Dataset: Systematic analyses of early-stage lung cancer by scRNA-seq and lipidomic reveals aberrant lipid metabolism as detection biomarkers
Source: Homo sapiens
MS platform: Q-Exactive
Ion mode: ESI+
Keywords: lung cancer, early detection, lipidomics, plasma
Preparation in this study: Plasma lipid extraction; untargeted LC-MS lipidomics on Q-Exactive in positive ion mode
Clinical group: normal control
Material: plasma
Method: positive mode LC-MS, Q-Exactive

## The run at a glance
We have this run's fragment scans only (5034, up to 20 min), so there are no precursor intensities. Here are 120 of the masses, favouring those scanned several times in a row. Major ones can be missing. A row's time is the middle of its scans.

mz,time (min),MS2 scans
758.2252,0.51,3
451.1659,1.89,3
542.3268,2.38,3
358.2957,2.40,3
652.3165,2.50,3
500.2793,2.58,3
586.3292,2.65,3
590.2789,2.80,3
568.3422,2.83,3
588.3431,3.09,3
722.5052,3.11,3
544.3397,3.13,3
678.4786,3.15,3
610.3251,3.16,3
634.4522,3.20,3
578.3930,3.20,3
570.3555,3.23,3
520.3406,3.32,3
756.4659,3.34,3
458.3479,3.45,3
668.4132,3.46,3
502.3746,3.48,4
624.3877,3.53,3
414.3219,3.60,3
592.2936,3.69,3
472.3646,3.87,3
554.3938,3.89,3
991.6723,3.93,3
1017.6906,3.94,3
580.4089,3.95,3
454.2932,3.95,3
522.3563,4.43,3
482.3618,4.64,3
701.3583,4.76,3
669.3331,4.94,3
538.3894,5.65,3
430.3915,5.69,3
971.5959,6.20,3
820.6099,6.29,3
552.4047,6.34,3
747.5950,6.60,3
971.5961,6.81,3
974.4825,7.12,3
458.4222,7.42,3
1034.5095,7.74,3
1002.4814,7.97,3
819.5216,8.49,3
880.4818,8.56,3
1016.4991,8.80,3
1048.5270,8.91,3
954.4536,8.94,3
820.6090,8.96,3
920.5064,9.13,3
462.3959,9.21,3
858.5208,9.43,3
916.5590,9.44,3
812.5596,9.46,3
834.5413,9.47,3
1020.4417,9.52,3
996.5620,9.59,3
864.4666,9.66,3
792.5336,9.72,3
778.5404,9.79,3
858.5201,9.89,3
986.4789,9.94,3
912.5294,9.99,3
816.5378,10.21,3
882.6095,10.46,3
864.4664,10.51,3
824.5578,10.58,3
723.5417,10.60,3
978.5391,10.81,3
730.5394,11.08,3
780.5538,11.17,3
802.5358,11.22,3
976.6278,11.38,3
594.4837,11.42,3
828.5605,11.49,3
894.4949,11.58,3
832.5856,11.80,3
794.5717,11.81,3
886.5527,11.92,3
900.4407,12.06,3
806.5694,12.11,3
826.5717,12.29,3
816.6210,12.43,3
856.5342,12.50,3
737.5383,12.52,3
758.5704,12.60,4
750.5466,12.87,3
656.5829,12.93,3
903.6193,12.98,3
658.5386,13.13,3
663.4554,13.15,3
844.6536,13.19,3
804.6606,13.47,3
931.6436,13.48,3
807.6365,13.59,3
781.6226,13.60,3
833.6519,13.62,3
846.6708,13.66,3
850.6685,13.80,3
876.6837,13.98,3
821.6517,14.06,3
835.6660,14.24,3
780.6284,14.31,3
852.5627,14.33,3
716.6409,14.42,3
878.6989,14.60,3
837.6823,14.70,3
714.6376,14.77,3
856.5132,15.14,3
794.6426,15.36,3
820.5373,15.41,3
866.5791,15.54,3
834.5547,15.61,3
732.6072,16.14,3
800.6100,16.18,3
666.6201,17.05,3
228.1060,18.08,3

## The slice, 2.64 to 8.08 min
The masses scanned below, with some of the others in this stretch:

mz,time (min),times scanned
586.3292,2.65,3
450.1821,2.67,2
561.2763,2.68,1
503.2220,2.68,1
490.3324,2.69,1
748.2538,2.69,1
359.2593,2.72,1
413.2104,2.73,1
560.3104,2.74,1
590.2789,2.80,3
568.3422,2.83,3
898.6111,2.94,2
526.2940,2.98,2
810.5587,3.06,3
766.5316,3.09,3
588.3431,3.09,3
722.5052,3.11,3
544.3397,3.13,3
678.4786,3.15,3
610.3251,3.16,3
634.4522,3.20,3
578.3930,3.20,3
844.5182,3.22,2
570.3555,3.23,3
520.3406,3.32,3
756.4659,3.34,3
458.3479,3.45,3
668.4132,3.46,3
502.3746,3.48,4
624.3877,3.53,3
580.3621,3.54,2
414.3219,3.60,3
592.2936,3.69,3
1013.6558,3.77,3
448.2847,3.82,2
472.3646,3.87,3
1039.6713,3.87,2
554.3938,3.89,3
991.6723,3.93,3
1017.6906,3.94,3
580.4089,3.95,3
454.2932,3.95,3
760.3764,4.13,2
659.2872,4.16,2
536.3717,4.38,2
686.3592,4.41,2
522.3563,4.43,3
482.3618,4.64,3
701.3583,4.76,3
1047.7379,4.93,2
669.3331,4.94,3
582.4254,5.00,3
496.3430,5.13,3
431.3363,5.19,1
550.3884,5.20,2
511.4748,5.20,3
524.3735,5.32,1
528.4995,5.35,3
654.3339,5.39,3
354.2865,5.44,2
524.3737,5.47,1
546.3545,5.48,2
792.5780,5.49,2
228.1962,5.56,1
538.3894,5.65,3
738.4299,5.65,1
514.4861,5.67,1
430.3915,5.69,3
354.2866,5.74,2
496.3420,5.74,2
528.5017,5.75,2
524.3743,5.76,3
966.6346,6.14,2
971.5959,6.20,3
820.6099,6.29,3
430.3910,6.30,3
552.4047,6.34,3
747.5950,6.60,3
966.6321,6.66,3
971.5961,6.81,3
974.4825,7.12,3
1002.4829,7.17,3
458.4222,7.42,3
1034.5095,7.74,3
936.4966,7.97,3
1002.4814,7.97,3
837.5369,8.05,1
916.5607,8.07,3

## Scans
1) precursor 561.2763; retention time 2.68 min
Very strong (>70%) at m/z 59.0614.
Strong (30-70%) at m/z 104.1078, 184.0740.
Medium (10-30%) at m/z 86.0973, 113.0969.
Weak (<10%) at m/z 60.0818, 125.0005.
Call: By mass alone: 104.1078 C5H14NO+, 86.0973 C5H12N+, 59.0614 C2H7N2+. No formula scored well. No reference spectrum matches.

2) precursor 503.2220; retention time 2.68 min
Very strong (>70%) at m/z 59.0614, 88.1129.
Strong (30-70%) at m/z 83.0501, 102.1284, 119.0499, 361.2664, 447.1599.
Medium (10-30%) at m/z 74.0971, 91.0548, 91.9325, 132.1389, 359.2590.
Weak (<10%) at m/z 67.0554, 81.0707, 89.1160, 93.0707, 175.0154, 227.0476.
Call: Precursor loses C4H8 to 447.1599. By mass alone: 132.1389 C7H18NO+, 102.1284 C6H16N+, 93.0707 C7H9+, 91.0548 C7H7+, 88.1129 C5H14N+, 81.0707 C6H9+, 74.0971 C4H12N+, 67.0554 C5H7+, 59.0614 C2H7N2+. No formula scored well. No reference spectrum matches.

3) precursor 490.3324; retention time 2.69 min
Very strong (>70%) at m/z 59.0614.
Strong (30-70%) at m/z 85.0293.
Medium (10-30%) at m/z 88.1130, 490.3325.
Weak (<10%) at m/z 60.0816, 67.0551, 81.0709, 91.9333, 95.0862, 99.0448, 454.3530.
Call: By mass alone: 88.1130 C5H14N+, 85.0293 C4H5O2+, 81.0709 C6H9+, 60.0816 C3H10N+, 59.0614 C2H7N2+. No formula scored well. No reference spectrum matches.

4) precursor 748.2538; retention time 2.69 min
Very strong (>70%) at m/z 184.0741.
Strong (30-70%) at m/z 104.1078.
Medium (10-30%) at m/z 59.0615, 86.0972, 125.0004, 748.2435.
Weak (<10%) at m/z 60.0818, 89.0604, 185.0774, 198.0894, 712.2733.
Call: By mass alone: 104.1078 C5H14NO+, 86.0972 C5H12N+, 59.0615 C2H7N2+. No formula scored well. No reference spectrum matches.

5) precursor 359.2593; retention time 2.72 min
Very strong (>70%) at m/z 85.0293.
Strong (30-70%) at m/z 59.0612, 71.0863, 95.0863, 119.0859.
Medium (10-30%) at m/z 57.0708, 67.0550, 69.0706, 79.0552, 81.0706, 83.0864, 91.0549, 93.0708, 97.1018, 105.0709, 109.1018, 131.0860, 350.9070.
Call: By mass alone: 109.1018 C8H13+, 105.0709 C8H9+, 97.1018 C7H13+, 95.0863 C7H11+, 93.0708 C7H9+, 91.0549 C7H7+, 85.0293 C4H5O2+, 83.0864 C6H11+, 81.0706 C6H9+, 79.0552 C6H7+, 71.0863 C5H11+, 69.0706 C5H9+, 67.0550 C5H7+, 59.0612 C2H7N2+, 57.0708 C4H9+. No formula scored well. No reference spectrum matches.

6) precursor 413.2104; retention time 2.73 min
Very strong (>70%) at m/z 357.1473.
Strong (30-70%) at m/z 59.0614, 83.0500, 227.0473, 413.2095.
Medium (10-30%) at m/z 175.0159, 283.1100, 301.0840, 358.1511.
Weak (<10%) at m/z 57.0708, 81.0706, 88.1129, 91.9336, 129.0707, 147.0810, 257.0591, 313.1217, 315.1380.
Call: Precursor loses C4H8 to 357.1473. By mass alone: 129.0707 C10H9+, 88.1129 C5H14N+, 59.0614 C2H7N2+, 57.0708 C4H9+. Candidate ion formulas, none certain: C23H29N2O5+, score 0.09. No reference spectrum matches.

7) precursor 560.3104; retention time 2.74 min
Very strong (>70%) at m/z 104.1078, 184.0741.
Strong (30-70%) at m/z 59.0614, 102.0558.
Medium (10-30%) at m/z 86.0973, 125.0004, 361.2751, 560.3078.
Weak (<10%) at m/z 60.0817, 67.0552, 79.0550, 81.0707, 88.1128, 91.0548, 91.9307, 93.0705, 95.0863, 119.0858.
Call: By mass alone: 104.1078 C5H14NO+, 102.0558 C4H8NO2+, 95.0863 C7H11+, 91.0548 C7H7+, 88.1128 C5H14N+, 86.0973 C5H12N+, 81.0707 C6H9+, 79.0550 C6H7+, 67.0552 C5H7+, 60.0817 C3H10N+, 59.0614 C2H7N2+. No formula scored well. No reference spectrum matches.

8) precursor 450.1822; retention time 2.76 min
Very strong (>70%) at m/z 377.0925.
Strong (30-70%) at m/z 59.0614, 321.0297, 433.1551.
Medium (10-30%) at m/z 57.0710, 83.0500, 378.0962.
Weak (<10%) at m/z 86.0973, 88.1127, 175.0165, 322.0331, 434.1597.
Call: By mass alone: 86.0973 C5H12N+, 59.0614 C2H7N2+, 57.0710 C4H9+. Candidate ion formulas, none certain: C20H28N5O5S+, score 0.15. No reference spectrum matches.

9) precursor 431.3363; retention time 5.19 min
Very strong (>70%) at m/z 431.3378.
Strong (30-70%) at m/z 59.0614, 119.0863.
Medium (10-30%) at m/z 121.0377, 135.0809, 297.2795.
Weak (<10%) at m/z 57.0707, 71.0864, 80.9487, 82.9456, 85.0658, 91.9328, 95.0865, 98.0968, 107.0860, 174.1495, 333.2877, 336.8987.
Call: By mass alone: 119.0863 C9H11+, 107.0860 C8H11+, 98.0968 C6H12N+, 95.0865 C7H11+, 71.0864 C5H11+, 59.0614 C2H7N2+, 57.0707 C4H9+. No formula scored well. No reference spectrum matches.

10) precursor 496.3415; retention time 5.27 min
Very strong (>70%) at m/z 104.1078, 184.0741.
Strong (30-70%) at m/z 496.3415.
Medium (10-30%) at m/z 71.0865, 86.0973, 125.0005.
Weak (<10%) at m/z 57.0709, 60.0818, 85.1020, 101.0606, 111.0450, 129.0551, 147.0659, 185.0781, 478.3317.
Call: lysophosphatidylcholine; LPC 16:0; C24H50NO7P; [M+H]+.
Assigned peaks: 496.3415 C24H51NO7P+ (precursor) | 478.3317 C24H49NO6P+ (loss of H2O) | 147.0659 C6H11O4+ | 129.0551 C6H9O3+ | 125.0005 C2H6O4P+ | 104.1078 C5H14NO+ | 86.0973 C5H12N+ | 85.1020 C6H13+ | 71.0865 C5H11+ | 60.0818 C3H10N+ | 57.0709 C4H9+

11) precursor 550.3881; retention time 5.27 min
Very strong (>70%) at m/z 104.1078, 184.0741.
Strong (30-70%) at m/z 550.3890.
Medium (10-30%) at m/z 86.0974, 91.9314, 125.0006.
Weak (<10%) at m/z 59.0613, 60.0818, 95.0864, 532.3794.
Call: Fragments are those of a lysophosphatidylcholine. Mass fits LPC 20:1, C28H56NO7P, as [M+H]+. The chain is known only by its carbons and double bonds.
Assigned peaks: 550.3890 C28H57NO7P+ (precursor) | 532.3794 C28H55NO6P+ (loss of H2O) | 125.0006 C2H6O4P+ | 104.1078 C5H14NO+ | 95.0864 C7H11+ | 86.0974 C5H12N+ | 60.0818 C3H10N+

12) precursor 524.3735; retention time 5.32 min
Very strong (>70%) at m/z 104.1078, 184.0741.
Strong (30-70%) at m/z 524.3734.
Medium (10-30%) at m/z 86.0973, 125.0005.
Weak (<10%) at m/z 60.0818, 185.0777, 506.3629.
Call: Level 3: LPC 18:0 | C26H54NO7P | [M+H]+.
Assigned peaks: 524.3734 C26H55NO7P+ (precursor) | 506.3629 C26H53NO6P+ (loss of H2O) | 125.0005 C2H6O4P+ | 104.1078 C5H14NO+ | 86.0973 C5H12N+ | 60.0818 C3H10N+

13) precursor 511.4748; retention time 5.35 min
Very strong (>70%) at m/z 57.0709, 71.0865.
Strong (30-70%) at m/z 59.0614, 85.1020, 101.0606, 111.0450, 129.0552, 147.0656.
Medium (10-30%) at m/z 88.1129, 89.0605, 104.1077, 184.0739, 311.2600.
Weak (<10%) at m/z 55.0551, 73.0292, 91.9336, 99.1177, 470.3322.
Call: Composition C32H63O4+; not identified further. (p = 0.99).
Assigned peaks: 311.2600 C19H35O3+ | 147.0656 C6H11O4+ | 129.0552 C6H9O3+ | 111.0450 C6H7O2+ | 101.0606 C5H9O2+ | 99.1177 C7H15+ | 85.1020 C6H13+ | 73.0292 C3H5O2+ | 71.0865 C5H11+ | 57.0709 C4H9+ | 55.0551 C4H7+

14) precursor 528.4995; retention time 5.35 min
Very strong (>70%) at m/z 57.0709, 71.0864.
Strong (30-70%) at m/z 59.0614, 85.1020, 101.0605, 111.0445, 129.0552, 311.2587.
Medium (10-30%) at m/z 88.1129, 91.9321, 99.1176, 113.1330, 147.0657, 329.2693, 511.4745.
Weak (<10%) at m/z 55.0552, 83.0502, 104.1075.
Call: Composition C32H66NO4+; not identified further. (p = 0.95).
Assigned peaks: 511.4745 C32H63O4+ (loss of NH3) | 329.2693 C19H37O4+ (loss of C13H29N) | 147.0657 C6H11O4+ | 129.0552 C6H9O3+ | 113.1330 C8H17+ | 111.0445 C6H7O2+ | 101.0605 C5H9O2+ | 99.1176 C7H15+ | 85.1020 C6H13+ | 71.0864 C5H11+ | 57.0709 C4H9+

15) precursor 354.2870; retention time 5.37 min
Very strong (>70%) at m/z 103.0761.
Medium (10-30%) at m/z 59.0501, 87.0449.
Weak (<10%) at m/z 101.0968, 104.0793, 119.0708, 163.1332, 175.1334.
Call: Likely formula C17H36O6 ([M+NH4]+, ion C17H40NO6+). (p = 0.95).
Structure candidates for C17H36O6 [M+NH4]+, most likely first: 42% CCCCOCCOCCOCOCCOCCOCCCC | 58% other
Assigned peaks: 175.1334 C9H19O3+ | 103.0761 C5H11O2+ | 87.0449 C4H7O2+ | 59.0501 C3H7O+

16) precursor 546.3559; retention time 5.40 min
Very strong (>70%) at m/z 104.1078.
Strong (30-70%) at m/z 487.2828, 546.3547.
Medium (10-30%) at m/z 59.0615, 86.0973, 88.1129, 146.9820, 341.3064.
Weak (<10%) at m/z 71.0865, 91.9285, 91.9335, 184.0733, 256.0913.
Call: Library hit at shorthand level: LPC 18:0 | C26H54NO7P | [M+Na]+.
Assigned peaks: 546.3547 C26H54NNaO7P+ (precursor) | 487.2828 C23H45NaO7P+ (loss of C3H9N) | 341.3064 C21H41O3+ | 146.9820 C2H5NaO4P+ | 104.1078 C5H14NO+ | 86.0973 C5H12N+

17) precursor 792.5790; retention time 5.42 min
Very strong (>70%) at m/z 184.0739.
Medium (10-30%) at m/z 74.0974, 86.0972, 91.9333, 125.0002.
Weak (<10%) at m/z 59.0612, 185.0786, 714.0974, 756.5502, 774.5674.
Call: Lipid PC 34:1;O2 (C42H82NO10P, [M+H]+); chains and positions are not fixed. (p = 0.91).
Assigned peaks: 774.5674 C42H81NO9P+ (loss of H2O) | 125.0002 C2H6O4P+ | 86.0972 C5H12N+ | 74.0974 C4H12N+

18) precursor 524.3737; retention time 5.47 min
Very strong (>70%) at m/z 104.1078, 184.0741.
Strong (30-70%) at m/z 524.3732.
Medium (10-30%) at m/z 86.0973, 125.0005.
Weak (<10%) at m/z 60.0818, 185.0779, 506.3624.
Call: Fragments are those of a lysophosphatidylcholine. Mass fits LPC 18:0, C26H54NO7P, as [M+H]+.
Assigned peaks: 524.3732 C26H55NO7P+ (precursor) | 506.3624 C26H53NO6P+ (loss of H2O) | 125.0005 C2H6O4P+ | 104.1078 C5H14NO+ | 86.0973 C5H12N+ | 60.0818 C3H10N+

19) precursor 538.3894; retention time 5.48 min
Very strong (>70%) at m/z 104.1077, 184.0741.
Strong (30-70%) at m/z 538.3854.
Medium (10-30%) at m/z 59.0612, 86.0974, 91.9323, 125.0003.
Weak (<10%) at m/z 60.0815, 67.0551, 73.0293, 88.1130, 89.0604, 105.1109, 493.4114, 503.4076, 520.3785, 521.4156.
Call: Fragments are those of a lysophosphatidylcholine. Mass fits LPC 19:0, C27H56NO7P, as [M+H]+.
Assigned peaks: 538.3854 C27H57NO7P+ (precursor) | 125.0003 C2H6O4P+ | 104.1077 C5H14NO+ | 86.0974 C5H12N+ | 73.0293 C3H5O2+ | 60.0815 C3H10N+

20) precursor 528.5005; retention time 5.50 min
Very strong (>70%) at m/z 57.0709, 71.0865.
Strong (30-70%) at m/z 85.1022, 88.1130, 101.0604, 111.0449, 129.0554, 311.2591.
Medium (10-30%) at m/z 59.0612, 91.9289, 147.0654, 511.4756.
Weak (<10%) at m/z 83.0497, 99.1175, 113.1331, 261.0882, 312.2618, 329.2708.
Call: Composition C32H66NO4+; not identified further. (p = 1.00).
Assigned peaks: 511.4756 C32H63O4+ (loss of NH3) | 329.2708 C19H37O4+ (loss of C13H29N) | 147.0654 C6H11O4+ | 129.0554 C6H9O3+ | 113.1331 C8H17+ | 111.0449 C6H7O2+ | 101.0604 C5H9O2+ | 99.1175 C7H15+ | 85.1022 C6H13+ | 71.0865 C5H11+ | 57.0709 C4H9+

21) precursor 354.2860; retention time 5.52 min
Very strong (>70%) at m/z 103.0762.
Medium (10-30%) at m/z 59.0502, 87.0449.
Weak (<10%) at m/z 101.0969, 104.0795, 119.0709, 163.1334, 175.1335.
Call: Likely formula C17H36O6 ([M+NH4]+, ion C17H40NO6+). (p = 0.95). Class: Organooxygen compounds.
Structure candidates for C17H36O6 [M+NH4]+, most likely first: 42% CCCCOCCOCCOCOCCOCCOCCCC | 58% other
Assigned peaks: 175.1335 C9H19O3+ | 103.0762 C5H11O2+ | 87.0449 C4H7O2+ | 59.0502 C3H7O+

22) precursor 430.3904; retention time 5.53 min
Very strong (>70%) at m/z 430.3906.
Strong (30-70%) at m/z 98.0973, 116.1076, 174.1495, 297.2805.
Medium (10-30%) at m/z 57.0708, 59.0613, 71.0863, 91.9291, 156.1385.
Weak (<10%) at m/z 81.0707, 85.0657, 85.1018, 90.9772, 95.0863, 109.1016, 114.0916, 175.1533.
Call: Likely formula C25H51NO4 ([M+H]+, ion C25H52NO4+). (p = 0.97). Class: Fatty Acyls.
Structure candidates for C25H51NO4 [M+H]+, most likely first: 19% CCCCCCCCCCCCCCCC(=O)OC(C)CN(CC(C)O)CC(C)O (in silico) | 81% other
Assigned peaks: 430.3906 C25H52NO4+ (precursor) | 297.2805 C19H37O2+ (loss of C6H15NO2) | 174.1495 C9H20NO2+ | 156.1385 C9H18NO+ | 116.1076 C6H14NO+ | 114.0916 C6H12NO+ | 109.1016 C8H13+ | 98.0973 C6H12N+ | 95.0863 C7H11+ | 85.1018 C6H13+ | 85.0657 C5H9O+ | 81.0707 C6H9+ | 71.0863 C5H11+ | 57.0708 C4H9+

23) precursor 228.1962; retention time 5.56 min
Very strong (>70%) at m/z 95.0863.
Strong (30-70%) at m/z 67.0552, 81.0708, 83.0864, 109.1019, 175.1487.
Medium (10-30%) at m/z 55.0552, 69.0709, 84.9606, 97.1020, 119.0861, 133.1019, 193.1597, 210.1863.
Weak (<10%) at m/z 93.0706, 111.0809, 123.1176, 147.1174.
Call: Composition C13H26NO2+; not identified further. (p = 1.00). Class: Fatty Acyls.
Assigned peaks: 210.1863 C13H24NO+ (loss of H2O) | 193.1597 C13H21O+ (loss of H2O + NH3) | 175.1487 C13H19+ (loss of 2 H2O + NH3) | 147.1174 C11H15+ | 133.1019 C10H13+ | 123.1176 C9H15+ (loss of C4H11NO2) | 119.0861 C9H11+ | 111.0809 C7H11O+ (loss of C6H15NO) | 109.1019 C8H13+ (loss of C5H13NO2) | 97.1020 C7H13+ (loss of C6H13NO2) | 95.0863 C7H11+ (loss of C6H15NO2) | 93.0706 C7H9+ | 83.0864 C6H11+ (loss of C7H15NO2) | 81.0708 C6H9+ (loss of C7H17NO2) | 69.0709 C5H9+ (loss of C8H17NO2) | 67.0552 C5H7+ (loss of C8H19NO2) | 55.0552 C4H7+ (loss of C9H19NO2)

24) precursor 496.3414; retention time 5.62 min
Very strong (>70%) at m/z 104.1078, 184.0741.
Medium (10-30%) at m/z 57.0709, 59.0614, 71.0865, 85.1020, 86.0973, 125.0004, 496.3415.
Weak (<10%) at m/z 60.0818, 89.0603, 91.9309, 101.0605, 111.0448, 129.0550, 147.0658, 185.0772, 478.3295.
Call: Lipid: LPC 16:0 (C24H50NO7P, [M+H]+).
Assigned peaks: 496.3415 C24H51NO7P+ (precursor) | 478.3295 C24H49NO6P+ (loss of H2O) | 147.0658 C6H11O4+ | 129.0550 C6H9O3+ | 125.0004 C2H6O4P+ | 111.0448 C6H7O2+ | 104.1078 C5H14NO+ | 101.0605 C5H9O2+ | 86.0973 C5H12N+ | 85.1020 C6H13+ | 71.0865 C5H11+ | 60.0818 C3H10N+ | 57.0709 C4H9+

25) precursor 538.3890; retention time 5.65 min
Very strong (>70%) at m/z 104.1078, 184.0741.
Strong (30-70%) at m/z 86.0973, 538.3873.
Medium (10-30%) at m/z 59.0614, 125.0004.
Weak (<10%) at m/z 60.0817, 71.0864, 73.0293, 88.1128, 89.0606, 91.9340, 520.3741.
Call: [M+H]+ of LPC 19:0, C27H56NO7P (rule-based lipid annotation). Branching and the place of the chain on the backbone are not determined.
Assigned peaks: 538.3873 C27H57NO7P+ (precursor) | 125.0004 C2H6O4P+ | 104.1078 C5H14NO+ | 88.1128 C5H14N+ | 86.0973 C5H12N+ | 73.0293 C3H5O2+ | 71.0864 C5H11+ | 60.0817 C3H10N+

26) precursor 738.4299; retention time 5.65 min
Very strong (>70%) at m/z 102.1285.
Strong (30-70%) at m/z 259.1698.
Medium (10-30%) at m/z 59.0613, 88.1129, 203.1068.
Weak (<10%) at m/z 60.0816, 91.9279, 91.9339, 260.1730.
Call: By mass alone: 102.1285 C6H16N+, 88.1129 C5H14N+, 60.0816 C3H10N+, 59.0613 C2H7N2+. No formula scored well. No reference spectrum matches.

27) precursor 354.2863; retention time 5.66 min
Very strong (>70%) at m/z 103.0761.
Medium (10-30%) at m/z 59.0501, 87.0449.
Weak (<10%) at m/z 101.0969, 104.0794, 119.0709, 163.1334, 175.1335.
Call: Likely formula C17H36O6 ([M+NH4]+, ion C17H40NO6+). (p = 0.95). Class: Organooxygen compounds.
Structure candidates for C17H36O6 [M+NH4]+, most likely first: 42% CCCCOCCOCCOCOCCOCCOCCCC | 58% other
Assigned peaks: 175.1335 C9H19O3+ | 103.0761 C5H11O2+ | 87.0449 C4H7O2+ | 59.0501 C3H7O+

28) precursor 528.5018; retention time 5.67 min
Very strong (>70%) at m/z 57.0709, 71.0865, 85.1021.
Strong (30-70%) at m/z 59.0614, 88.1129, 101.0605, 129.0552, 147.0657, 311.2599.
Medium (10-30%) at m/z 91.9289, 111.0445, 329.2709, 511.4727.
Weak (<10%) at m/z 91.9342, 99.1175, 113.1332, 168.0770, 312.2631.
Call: Composition C32H66NO4+; not identified further. (p = 1.00). Class: Fatty Acyls.
Assigned peaks: 511.4727 C32H63O4+ (loss of NH3) | 329.2709 C19H37O4+ (loss of C13H29N) | 147.0657 C6H11O4+ | 129.0552 C6H9O3+ | 113.1332 C8H17+ | 111.0445 C6H7O2+ | 101.0605 C5H9O2+ | 99.1175 C7H15+ | 85.1021 C6H13+ | 71.0865 C5H11+ | 57.0709 C4H9+

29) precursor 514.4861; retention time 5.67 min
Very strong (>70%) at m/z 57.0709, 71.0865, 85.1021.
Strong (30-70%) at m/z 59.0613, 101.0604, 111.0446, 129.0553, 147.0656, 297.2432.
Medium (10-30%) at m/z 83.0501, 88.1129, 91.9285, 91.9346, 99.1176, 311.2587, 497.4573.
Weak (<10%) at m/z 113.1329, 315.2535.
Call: Composition C31H64NO4+; not identified further. (p = 1.00). Class: Fatty Acyls.
Assigned peaks: 497.4573 C31H61O4+ (loss of NH3) | 315.2535 C18H35O4+ (loss of C13H29N) | 147.0656 C6H11O4+ | 129.0553 C6H9O3+ | 113.1329 C8H17+ | 111.0446 C6H7O2+ | 101.0604 C5H9O2+ | 99.1176 C7H15+ | 85.1021 C6H13+ | 83.0501 C5H7O+ | 71.0865 C5H11+ | 57.0709 C4H9+

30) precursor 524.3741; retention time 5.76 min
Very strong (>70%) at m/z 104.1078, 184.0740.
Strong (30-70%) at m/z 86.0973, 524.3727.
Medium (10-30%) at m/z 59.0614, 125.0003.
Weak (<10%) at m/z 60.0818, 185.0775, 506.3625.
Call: [M+H]+ of LPC 18:0, C26H54NO7P (rule-based lipid annotation).
Assigned peaks: 524.3727 C26H55NO7P+ (precursor) | 506.3625 C26H53NO6P+ (loss of H2O) | 125.0003 C2H6O4P+ | 104.1078 C5H14NO+ | 86.0973 C5H12N+ | 60.0818 C3H10N+

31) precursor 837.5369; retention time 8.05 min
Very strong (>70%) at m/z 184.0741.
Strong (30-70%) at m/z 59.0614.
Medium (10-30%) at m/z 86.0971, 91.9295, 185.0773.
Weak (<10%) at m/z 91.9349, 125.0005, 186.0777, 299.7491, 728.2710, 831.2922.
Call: By mass alone: 86.0971 C5H12N+, 59.0614 C2H7N2+. No formula scored well. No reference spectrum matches.

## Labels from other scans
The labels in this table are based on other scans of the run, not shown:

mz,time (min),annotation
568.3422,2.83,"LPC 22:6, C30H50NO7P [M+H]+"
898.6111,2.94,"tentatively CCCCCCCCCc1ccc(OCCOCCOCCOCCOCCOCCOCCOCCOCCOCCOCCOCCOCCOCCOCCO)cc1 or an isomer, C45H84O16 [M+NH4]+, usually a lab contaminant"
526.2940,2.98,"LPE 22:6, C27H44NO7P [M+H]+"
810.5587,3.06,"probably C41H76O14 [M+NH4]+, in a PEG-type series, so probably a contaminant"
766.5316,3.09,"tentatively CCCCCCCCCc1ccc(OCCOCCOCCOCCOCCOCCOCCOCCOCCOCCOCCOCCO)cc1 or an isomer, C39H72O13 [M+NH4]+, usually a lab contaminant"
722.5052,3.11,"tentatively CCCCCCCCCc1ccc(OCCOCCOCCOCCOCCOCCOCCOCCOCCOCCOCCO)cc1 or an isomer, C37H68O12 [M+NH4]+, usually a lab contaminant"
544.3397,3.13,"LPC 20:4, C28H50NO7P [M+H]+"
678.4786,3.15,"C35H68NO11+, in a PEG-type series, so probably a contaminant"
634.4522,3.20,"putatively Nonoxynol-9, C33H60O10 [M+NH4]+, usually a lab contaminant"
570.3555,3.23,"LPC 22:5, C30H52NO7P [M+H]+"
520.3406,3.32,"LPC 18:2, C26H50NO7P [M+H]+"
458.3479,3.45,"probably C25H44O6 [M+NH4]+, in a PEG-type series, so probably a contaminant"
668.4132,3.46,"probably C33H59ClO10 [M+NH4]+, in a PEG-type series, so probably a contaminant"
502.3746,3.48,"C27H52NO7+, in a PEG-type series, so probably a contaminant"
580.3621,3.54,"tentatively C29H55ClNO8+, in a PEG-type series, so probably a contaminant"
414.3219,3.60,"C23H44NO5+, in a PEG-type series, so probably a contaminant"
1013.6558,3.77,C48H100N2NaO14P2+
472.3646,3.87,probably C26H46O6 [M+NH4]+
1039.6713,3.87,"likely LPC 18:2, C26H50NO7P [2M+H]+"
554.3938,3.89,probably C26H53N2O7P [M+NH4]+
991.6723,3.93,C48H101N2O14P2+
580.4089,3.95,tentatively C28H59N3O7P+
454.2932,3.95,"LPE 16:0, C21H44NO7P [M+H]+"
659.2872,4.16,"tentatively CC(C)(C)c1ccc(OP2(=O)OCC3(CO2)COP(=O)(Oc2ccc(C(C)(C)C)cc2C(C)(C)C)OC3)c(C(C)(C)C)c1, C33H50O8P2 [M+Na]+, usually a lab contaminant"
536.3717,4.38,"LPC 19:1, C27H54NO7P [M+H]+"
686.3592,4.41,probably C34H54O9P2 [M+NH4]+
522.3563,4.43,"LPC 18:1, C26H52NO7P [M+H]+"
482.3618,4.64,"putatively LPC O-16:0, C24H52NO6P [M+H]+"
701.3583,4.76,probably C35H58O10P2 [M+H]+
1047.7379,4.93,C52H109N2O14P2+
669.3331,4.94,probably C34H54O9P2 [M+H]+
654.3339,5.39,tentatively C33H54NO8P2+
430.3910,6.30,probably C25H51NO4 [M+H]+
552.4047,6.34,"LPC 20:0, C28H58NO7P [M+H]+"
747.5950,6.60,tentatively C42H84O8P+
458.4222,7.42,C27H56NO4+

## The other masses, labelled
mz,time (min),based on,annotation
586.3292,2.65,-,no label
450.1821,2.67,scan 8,no label
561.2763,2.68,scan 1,no label
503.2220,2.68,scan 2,no label
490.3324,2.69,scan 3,no label
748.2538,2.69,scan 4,no label
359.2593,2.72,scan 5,no label
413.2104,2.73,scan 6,no label
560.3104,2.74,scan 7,no label
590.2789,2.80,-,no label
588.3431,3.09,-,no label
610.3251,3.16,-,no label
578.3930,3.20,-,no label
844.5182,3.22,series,"probably an ethoxylated polymer, one of a series with steps of C2H4O"
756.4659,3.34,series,"probably an ethoxylated polymer, one of a series with steps of C2H4O"
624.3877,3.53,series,"probably an ethoxylated polymer, one of a series with steps of C2H4O"
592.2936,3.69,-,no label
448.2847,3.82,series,"probably an ethoxylated polymer, one of a series with steps of C2H4O"
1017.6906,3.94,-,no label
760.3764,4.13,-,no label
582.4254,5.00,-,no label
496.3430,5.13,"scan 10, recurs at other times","LPC 16:0, C24H50NO7P [M+H]+ (perhaps background, or a peak's tail)"
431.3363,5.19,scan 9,no label
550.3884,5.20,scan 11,"LPC 20:1, C28H56NO7P [M+H]+"
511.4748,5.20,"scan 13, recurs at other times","C32H63O4+ (perhaps background, or a peak's tail)"
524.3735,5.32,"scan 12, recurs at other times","LPC 18:0, C26H54NO7P [M+H]+ (perhaps background, or a peak's tail)"
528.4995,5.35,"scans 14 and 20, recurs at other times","C32H66NO4+ (perhaps background, or a peak's tail)"
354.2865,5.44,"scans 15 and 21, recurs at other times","probably C17H36O6 [M+NH4]+ (perhaps background, or a peak's tail)"
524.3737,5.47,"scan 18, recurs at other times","LPC 18:0, C26H54NO7P [M+H]+ (perhaps background, or a peak's tail)"
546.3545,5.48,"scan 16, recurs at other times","putatively LPC 18:0, C26H54NO7P [M+Na]+ (perhaps background, or a peak's tail)"
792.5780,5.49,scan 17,"PC 34:1;O2, C42H82NO10P [M+H]+"
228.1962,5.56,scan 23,C13H26NO2+
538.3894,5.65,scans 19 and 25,"LPC 19:0, C27H56NO7P [M+H]+"
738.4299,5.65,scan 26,no label
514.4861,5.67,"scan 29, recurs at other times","C31H64NO4+ (perhaps background, or a peak's tail)"
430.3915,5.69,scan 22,probably C25H51NO4 [M+H]+
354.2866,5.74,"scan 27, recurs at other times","probably C17H36O6 [M+NH4]+ (perhaps background, or a peak's tail)"
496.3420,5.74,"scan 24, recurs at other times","LPC 16:0, C24H50NO7P [M+H]+ (perhaps background, or a peak's tail)"
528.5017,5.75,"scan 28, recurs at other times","C32H66NO4+ (perhaps background, or a peak's tail)"
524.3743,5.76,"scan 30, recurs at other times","LPC 18:0, C26H54NO7P [M+H]+ (perhaps background, or a peak's tail)"
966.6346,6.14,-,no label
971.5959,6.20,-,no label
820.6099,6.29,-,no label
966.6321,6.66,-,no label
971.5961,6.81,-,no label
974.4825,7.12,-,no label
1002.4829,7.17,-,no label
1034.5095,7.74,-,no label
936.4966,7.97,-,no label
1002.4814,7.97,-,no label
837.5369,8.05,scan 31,no label
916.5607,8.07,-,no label